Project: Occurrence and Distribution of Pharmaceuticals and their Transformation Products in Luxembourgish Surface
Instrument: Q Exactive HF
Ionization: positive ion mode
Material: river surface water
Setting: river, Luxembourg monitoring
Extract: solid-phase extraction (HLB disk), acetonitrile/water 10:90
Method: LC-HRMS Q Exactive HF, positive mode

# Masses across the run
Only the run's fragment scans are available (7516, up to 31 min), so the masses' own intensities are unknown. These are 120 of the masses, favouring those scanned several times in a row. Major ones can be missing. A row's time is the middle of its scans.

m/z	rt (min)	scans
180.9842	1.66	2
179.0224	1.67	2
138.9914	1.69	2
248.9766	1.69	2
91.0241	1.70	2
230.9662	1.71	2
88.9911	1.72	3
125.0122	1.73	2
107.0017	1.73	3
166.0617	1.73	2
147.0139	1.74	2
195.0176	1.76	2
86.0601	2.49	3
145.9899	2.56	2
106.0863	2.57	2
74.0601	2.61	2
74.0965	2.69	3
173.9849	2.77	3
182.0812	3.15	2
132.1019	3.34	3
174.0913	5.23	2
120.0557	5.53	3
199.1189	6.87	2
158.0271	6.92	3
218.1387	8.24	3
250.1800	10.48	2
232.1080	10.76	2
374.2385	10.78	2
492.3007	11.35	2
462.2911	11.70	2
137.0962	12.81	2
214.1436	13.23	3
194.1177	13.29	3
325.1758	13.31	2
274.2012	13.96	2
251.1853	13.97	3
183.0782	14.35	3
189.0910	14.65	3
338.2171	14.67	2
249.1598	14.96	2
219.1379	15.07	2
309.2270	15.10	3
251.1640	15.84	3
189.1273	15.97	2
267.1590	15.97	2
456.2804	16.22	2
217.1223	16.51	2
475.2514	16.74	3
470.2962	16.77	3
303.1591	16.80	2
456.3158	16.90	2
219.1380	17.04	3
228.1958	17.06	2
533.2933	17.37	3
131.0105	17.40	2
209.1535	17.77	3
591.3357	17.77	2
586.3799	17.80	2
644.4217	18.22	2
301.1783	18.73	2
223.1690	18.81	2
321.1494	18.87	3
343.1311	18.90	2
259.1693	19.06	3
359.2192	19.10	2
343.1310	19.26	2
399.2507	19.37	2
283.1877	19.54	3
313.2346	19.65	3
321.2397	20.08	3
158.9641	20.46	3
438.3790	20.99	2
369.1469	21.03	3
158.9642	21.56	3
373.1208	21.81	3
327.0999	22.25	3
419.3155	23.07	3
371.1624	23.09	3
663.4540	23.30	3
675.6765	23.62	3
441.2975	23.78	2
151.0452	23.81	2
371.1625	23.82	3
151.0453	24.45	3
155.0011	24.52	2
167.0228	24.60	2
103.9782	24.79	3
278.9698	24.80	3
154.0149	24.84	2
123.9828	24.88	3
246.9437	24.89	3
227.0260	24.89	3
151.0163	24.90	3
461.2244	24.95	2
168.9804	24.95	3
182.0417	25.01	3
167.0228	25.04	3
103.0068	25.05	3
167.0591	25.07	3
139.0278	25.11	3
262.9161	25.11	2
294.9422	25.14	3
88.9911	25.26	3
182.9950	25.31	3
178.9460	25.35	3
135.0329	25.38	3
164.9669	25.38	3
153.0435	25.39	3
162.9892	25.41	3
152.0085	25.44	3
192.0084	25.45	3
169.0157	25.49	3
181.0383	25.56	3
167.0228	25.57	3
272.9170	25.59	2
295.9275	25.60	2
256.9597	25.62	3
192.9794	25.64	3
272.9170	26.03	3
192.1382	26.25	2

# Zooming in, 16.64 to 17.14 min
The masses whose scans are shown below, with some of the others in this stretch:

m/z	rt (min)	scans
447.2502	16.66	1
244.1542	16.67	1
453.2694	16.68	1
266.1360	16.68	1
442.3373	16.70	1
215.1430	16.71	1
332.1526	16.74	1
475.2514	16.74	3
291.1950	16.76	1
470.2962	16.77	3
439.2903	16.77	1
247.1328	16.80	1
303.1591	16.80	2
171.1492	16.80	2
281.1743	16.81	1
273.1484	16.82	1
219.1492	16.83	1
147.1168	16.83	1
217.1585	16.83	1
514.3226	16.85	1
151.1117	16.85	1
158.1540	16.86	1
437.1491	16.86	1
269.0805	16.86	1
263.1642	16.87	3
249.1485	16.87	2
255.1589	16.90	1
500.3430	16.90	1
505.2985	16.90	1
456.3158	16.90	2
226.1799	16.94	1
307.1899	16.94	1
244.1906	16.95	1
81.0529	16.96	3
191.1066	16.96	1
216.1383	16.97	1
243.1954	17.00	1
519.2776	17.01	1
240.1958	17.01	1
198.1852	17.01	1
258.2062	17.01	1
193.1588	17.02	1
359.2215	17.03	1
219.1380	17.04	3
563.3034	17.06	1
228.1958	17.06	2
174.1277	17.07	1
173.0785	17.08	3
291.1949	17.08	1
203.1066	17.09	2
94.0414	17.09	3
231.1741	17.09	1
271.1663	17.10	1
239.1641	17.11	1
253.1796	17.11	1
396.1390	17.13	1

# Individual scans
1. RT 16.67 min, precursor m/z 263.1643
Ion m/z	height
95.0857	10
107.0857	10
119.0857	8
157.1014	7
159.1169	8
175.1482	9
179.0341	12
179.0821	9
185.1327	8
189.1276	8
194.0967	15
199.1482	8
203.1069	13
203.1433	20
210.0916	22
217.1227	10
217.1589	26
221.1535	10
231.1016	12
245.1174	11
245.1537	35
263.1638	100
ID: Composition C16H23O3+; not identified further. Confidence 1.00.

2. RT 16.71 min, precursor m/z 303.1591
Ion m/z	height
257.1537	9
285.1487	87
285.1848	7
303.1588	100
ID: Composition C18H23O4+; not identified further. Confidence 0.99.

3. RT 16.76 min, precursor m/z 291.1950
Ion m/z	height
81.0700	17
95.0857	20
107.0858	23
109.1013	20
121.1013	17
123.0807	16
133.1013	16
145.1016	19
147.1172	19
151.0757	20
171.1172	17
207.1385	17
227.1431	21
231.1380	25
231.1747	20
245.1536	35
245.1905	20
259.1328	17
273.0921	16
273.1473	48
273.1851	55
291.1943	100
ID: Composition C18H27O3+; not identified further. Confidence 1.00.

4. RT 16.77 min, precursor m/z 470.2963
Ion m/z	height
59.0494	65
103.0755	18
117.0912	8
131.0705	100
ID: Fragments: 131.0705 C6H11O3+, 117.0912 C6H13O2+, 103.0755 C5H11O2+, 59.0494 C3H7O+. C21H44NO10+; most likely C21H40O10 as [M+NH4]+. No structure assigned. Confidence 0.82.

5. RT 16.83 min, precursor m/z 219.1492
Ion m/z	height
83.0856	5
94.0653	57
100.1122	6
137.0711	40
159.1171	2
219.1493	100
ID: Likely 1-cyclohexyl-3-phenylurea, O=C(Nc1ccccc1)NC1CCCCC1 (C13H18N2O, [M+H]+). Confidence 0.76. Class: Benzene and substituted derivatives.
Candidates for C13H18N2O [M+H]+, with the chance of each: 76% 1-cyclohexyl-3-phenylurea, O=C(Nc1ccccc1)NC1CCCCC1; 24% not listed

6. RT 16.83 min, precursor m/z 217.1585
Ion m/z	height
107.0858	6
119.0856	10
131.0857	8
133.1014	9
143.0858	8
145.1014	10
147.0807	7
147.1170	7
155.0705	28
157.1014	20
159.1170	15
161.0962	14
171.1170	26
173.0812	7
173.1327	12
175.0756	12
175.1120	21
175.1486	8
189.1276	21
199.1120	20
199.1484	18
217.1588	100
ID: Mass differences fit H2O to 199.1484, C2H4 to 189.1276, C3H6 to 175.1120, C2H6O to 171.1170. Fragments: 189.1276 C13H17O+, 171.1170 C13H15+. Composition C15H21O+; not identified further. Confidence 1.00.

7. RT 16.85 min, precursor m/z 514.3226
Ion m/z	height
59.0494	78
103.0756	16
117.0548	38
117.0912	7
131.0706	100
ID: Peaks explained: 131.0706 C6H11O3+, 117.0548 C5H9O3+, 59.0494 C3H7O+. C23H48NO11+; most likely C23H44O11 as [M+NH4]+. No structure assigned. Confidence 0.90.

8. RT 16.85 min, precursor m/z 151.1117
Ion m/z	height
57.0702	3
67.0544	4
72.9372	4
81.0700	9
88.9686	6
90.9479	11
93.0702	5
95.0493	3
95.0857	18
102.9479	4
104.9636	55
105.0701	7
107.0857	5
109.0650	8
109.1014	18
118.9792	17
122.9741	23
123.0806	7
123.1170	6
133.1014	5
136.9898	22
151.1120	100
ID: Mass differences fit C2H4 to 123.0806, C2H2O to 109.1014, C3H6 to 109.0650, C2H6O to 105.0701. Ion formula probably C10H15O+.

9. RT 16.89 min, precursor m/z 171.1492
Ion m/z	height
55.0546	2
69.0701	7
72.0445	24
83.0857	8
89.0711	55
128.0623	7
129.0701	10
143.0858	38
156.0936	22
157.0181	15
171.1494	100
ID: Assigned ions: 89.0711 C3H9N2O+, 72.0445 C3H6NO+. Tentatively 3-Cyclohexyl-1,1-dimethylurea, CN(C)C(=O)NC1CCCCC1 or a related isomer (C9H18N2O, [M+H]+). Confidence 0.50.
Candidates for C9H18N2O [M+H]+, with the chance of each: 32% 3-Cyclohexyl-1,1-dimethylurea, CN(C)C(=O)NC1CCCCC1; 68% not listed

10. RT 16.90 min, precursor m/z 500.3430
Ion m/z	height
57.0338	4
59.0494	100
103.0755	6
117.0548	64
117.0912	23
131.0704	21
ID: C23H50NO10+; most likely C23H46O10 as [M+NH4]+. No structure assigned. Confidence 0.85.
Candidates for C23H46O10 [M+NH4]+, with the chance of each: 14% CC(O)COC(C)COC(C)COC(C)COC(C)COC(C)COC(C)COCC(=O)O (in silico); 4% CC(CO)OCC(C)OCC(C)OCC(C)OCC(C)OCC(C)OCC(C)OCC(=O)O (in silico); 82% not listed

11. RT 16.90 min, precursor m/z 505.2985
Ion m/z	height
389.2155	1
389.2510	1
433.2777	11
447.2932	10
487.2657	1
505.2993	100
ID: Comes out with scan 10, and the two masses fit one molecule, C23H46O10, as [M+NH4]+ there and [M+Na]+ here. So this ion is probably C23H46NaO10+.

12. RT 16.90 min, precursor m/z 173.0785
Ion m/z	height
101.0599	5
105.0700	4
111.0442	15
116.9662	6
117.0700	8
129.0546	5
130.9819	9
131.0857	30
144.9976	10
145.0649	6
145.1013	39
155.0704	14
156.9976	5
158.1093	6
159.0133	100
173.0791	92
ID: Ion formula probably C6H14NaO4+. Another ion of the same compound would help confirm this.

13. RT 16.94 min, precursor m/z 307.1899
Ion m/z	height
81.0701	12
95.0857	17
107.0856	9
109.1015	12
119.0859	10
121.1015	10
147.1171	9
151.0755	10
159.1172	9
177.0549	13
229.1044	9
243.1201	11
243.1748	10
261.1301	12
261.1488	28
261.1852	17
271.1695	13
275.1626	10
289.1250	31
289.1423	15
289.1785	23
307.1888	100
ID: Mass differences fit 2 H2O to 271.1695, CH2O2 to 261.1852, C2H6O to 261.1488, CH2O2 + H2O to 243.1748. Small ions: 121.1015 C9H13+, 119.0859 C9H11+, 109.1015 C8H13+, 95.0857 C7H11+, 81.0701 C6H9+.

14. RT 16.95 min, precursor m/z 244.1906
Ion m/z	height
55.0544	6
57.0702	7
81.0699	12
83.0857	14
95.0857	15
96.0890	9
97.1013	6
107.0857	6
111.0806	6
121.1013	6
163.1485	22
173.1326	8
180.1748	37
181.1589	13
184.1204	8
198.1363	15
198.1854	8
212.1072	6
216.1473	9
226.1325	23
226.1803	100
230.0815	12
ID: Mass differences fit H2O to 226.1803, CH2O2 + H2O to 180.1748. [M+H]+ of C13H25NO3; probably N-Undecanoylglycine, CCCCCCCCCCC(=O)NCC(=O)O or a near isomer. Confidence 0.79. Class: Carboxylic acids and derivatives.

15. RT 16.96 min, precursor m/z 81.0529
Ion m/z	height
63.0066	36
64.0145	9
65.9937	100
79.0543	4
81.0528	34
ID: Ion formula probably C5H6N+. The selected precursor is its M+1 isotope peak.

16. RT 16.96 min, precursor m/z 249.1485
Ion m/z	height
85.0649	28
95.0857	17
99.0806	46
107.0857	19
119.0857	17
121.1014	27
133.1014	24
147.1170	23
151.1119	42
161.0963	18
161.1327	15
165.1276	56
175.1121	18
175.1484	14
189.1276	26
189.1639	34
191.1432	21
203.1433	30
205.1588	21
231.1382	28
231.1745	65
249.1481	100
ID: Mass differences fit H2O to 231.1382, CO2 to 205.1588, CH2O2 to 203.1433, C2H4O2 to 189.1276. Assigned ions: 231.1382 C15H19O2+, 203.1433 C14H19O+, 165.1276 C11H17O+, 151.1119 C10H15O+, 99.0806 C6H11O+, 85.0649 C5H9O+. C15H21O3+; most likely C15H20O3 as [M+H]+. No structure assigned. Confidence 0.93.

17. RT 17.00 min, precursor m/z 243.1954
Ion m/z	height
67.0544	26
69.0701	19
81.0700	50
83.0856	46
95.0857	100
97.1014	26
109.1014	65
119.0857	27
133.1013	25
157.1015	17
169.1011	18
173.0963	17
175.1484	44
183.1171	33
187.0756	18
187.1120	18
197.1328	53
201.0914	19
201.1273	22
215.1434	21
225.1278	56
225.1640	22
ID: C14H27O3+; most likely C14H26O3 as [M+H]+. No structure assigned. This scan alone may not settle the call. Confidence 0.92.
Candidates for C14H26O3 [M+H]+, with the chance of each: 12% methyl 11-oxotridecanoate, CCC(=O)CCCCCCCCCC(=O)OC; 88% not listed

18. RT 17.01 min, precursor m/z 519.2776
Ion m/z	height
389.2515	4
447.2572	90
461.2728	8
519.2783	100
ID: Assigned product ions: 461.2728 C21H42NaO9+, 447.2572 C20H40NaO9+. Ion formula probably C23H44NaO11+. Confidence 0.79.

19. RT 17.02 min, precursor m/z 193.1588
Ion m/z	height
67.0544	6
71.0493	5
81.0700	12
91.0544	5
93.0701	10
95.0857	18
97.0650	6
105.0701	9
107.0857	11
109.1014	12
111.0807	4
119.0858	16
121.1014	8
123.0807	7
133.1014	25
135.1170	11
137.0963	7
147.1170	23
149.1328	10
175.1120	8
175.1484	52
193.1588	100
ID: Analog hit: 12-Hydroxy lauric acid | O=C(O)CCCCCCCCCCCO | [M+H-2H2O]+ | delta +12.0000 | +C. That gives C13H21O+. The formula is firmer than the structure.

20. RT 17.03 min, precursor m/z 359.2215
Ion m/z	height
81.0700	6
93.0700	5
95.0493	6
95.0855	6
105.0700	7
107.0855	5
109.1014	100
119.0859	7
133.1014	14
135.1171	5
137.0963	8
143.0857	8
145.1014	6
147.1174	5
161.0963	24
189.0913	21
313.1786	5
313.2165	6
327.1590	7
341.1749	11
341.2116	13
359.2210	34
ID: Fragment formulas: 189.0913 C12H13O2+, 161.0963 C11H13O+, 109.1014 C8H13+. Composition C22H31O4+; not identified further. Confidence 1.00.

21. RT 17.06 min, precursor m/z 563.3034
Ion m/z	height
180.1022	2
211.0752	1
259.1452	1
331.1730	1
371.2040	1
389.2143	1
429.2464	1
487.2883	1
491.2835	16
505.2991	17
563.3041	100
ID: C25H48NaO12+; most likely C25H48O12 as [M+Na]+. No structure assigned. This scan alone may not settle the call. Confidence 0.82.
Candidates for C25H48O12 [M+Na]+, with the chance of each: 17% CCCCCC(=O)OCCOCCOCCOCCOCCOCCOCCOCCOCCC(=O)O; 83% not listed

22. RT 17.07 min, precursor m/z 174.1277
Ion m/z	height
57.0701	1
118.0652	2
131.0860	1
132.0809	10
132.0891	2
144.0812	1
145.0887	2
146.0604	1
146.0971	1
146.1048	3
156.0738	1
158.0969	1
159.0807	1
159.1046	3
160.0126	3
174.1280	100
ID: Mass differences fit C3H6 to 132.0809, C4H8 to 118.0652. Assigned product ions: 132.0809 C9H10N+, 118.0652 C8H8N+. C12H16N+; most likely C12H15N as [M+H]+. No structure assigned. Confidence 0.72.
Candidates for C12H15N [M+H]+, with the chance of each: 24% 2,2,4-Trimethyl-1,2-dihydroquinoline, CC1=CC(C)(C)Nc2ccccc21; 76% not listed

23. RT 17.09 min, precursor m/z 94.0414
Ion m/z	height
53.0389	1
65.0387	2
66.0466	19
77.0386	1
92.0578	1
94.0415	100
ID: Mass differences fit CO to 66.0466. Small ions: 77.0386 C6H5+, 65.0387 C5H5+, 53.0389 C4H5+.

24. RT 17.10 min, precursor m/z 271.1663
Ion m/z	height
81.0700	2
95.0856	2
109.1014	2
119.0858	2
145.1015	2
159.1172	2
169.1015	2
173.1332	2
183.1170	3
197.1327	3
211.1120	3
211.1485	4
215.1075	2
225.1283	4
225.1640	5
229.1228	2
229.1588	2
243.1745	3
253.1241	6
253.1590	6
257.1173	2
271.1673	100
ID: C16H24NaO2+; most likely C16H24O2 as [M+Na]+. No structure assigned. Another ion of the same compound would help confirm this. Confidence 0.72.

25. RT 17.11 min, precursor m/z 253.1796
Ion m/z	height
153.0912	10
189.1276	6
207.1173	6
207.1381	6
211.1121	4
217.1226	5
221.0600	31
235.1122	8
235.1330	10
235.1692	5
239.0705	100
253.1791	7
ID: Ion formula probably C15H25O3+. Much of the strong signal is not assigned to this ion.

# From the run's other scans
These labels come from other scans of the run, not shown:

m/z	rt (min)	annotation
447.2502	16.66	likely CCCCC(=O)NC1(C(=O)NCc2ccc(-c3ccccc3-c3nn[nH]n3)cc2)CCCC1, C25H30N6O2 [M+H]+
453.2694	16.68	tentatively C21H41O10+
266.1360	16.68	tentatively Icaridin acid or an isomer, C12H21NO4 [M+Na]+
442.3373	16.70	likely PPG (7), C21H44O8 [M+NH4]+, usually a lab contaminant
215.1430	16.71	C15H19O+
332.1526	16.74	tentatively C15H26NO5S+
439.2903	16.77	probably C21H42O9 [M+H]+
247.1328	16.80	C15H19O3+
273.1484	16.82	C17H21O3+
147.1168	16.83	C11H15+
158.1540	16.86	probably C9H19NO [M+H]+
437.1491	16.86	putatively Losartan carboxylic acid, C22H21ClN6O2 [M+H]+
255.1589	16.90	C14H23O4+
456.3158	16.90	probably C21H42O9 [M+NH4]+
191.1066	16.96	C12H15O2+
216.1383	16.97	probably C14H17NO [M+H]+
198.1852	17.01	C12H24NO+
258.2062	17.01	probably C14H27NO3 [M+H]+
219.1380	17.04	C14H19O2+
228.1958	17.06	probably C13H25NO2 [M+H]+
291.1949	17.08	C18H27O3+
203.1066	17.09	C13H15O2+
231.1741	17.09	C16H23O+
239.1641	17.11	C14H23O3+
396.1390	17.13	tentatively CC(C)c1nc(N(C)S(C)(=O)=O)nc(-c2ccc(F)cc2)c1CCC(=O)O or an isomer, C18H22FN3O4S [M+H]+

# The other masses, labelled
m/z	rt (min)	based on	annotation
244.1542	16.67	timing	probably [M+H]+ of the molecule that gives 266.1360 (tentatively Icaridin acid or an isomer)
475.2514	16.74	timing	probably [M+Na]+ of the molecule that gives 470.2962 (C21H40O10)
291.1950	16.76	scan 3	C18H27O3+
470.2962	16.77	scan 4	probably C21H40O10 [M+NH4]+
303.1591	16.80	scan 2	C18H23O4+
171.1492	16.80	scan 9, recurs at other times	tentatively 3-Cyclohexyl-1,1-dimethylurea or an isomer, C9H18N2O [M+H]+ (perhaps background, or a peak's tail)
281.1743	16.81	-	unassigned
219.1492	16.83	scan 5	likely 1-cyclohexyl-3-phenylurea, C13H18N2O [M+H]+
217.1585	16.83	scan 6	C15H21O+
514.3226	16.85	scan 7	probably C23H44O11 [M+NH4]+
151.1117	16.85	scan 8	tentatively C10H15O+
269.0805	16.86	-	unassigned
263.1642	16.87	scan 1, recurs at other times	C16H23O3+ (perhaps background, or a peak's tail)
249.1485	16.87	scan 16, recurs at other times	probably C15H20O3 [M+H]+ (perhaps background, or a peak's tail)
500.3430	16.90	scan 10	probably C23H46O10 [M+NH4]+
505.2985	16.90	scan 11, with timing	probably [M+Na]+ of the molecule that gives 500.3430 (C23H46O10)
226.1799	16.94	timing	probably [M+H-H2O]+ of the molecule that gives 244.1906 (likely N-Undecanoylglycine or an isomer)
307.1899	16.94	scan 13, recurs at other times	unassigned (perhaps background, or a peak's tail)
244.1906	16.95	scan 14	likely N-Undecanoylglycine or an isomer, C13H25NO3 [M+H]+
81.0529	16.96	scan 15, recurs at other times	perhaps an isotope peak of C5H6N+ (perhaps background, or a peak's tail)
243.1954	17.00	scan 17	probably C14H26O3 [M+H]+
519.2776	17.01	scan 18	tentatively C23H44NaO11+
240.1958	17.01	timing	probably [M+H-H2O]+ of the molecule that gives 258.2062 (C14H27NO3)
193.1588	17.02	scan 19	C13H21O+
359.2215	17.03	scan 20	C22H31O4+
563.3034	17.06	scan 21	probably C25H48O12 [M+Na]+
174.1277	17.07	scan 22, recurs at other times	probably C12H15N [M+H]+ (perhaps background, or a peak's tail)
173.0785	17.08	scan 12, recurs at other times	tentatively C6H14NaO4+ (perhaps background, or a peak's tail)
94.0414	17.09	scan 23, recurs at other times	unassigned (perhaps background, or a peak's tail)
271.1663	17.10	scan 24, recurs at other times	probably C16H24O2 [M+Na]+ (perhaps background, or a peak's tail)
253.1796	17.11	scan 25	tentatively C15H25O3+ (the spectrum may be mixed)

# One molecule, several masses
- At 16.68 min, 2 masses probably come from one molecule, tentatively Icaridin acid or an isomer (C12H21NO4): 266.1360 [M+Na]+ and 244.1542 [M+H]+.
- At 16.77 min, 2 masses probably come from one molecule, C21H40O10: 470.2962 [M+NH4]+ and 475.2514 [M+Na]+.
- At 16.90 min, 2 masses probably come from one molecule, C23H46O10: 500.3430 [M+NH4]+ and 505.2985 [M+Na]+.
- At 16.95 min, 2 masses probably come from one molecule, likely N-Undecanoylglycine or an isomer (C13H25NO3): 244.1906 [M+H]+ and 226.1799 [M+H-H2O]+.
- At 17.01 min, 2 masses probably come from one molecule, C14H27NO3: 258.2062 [M+H]+ and 240.1958 [M+H-H2O]+.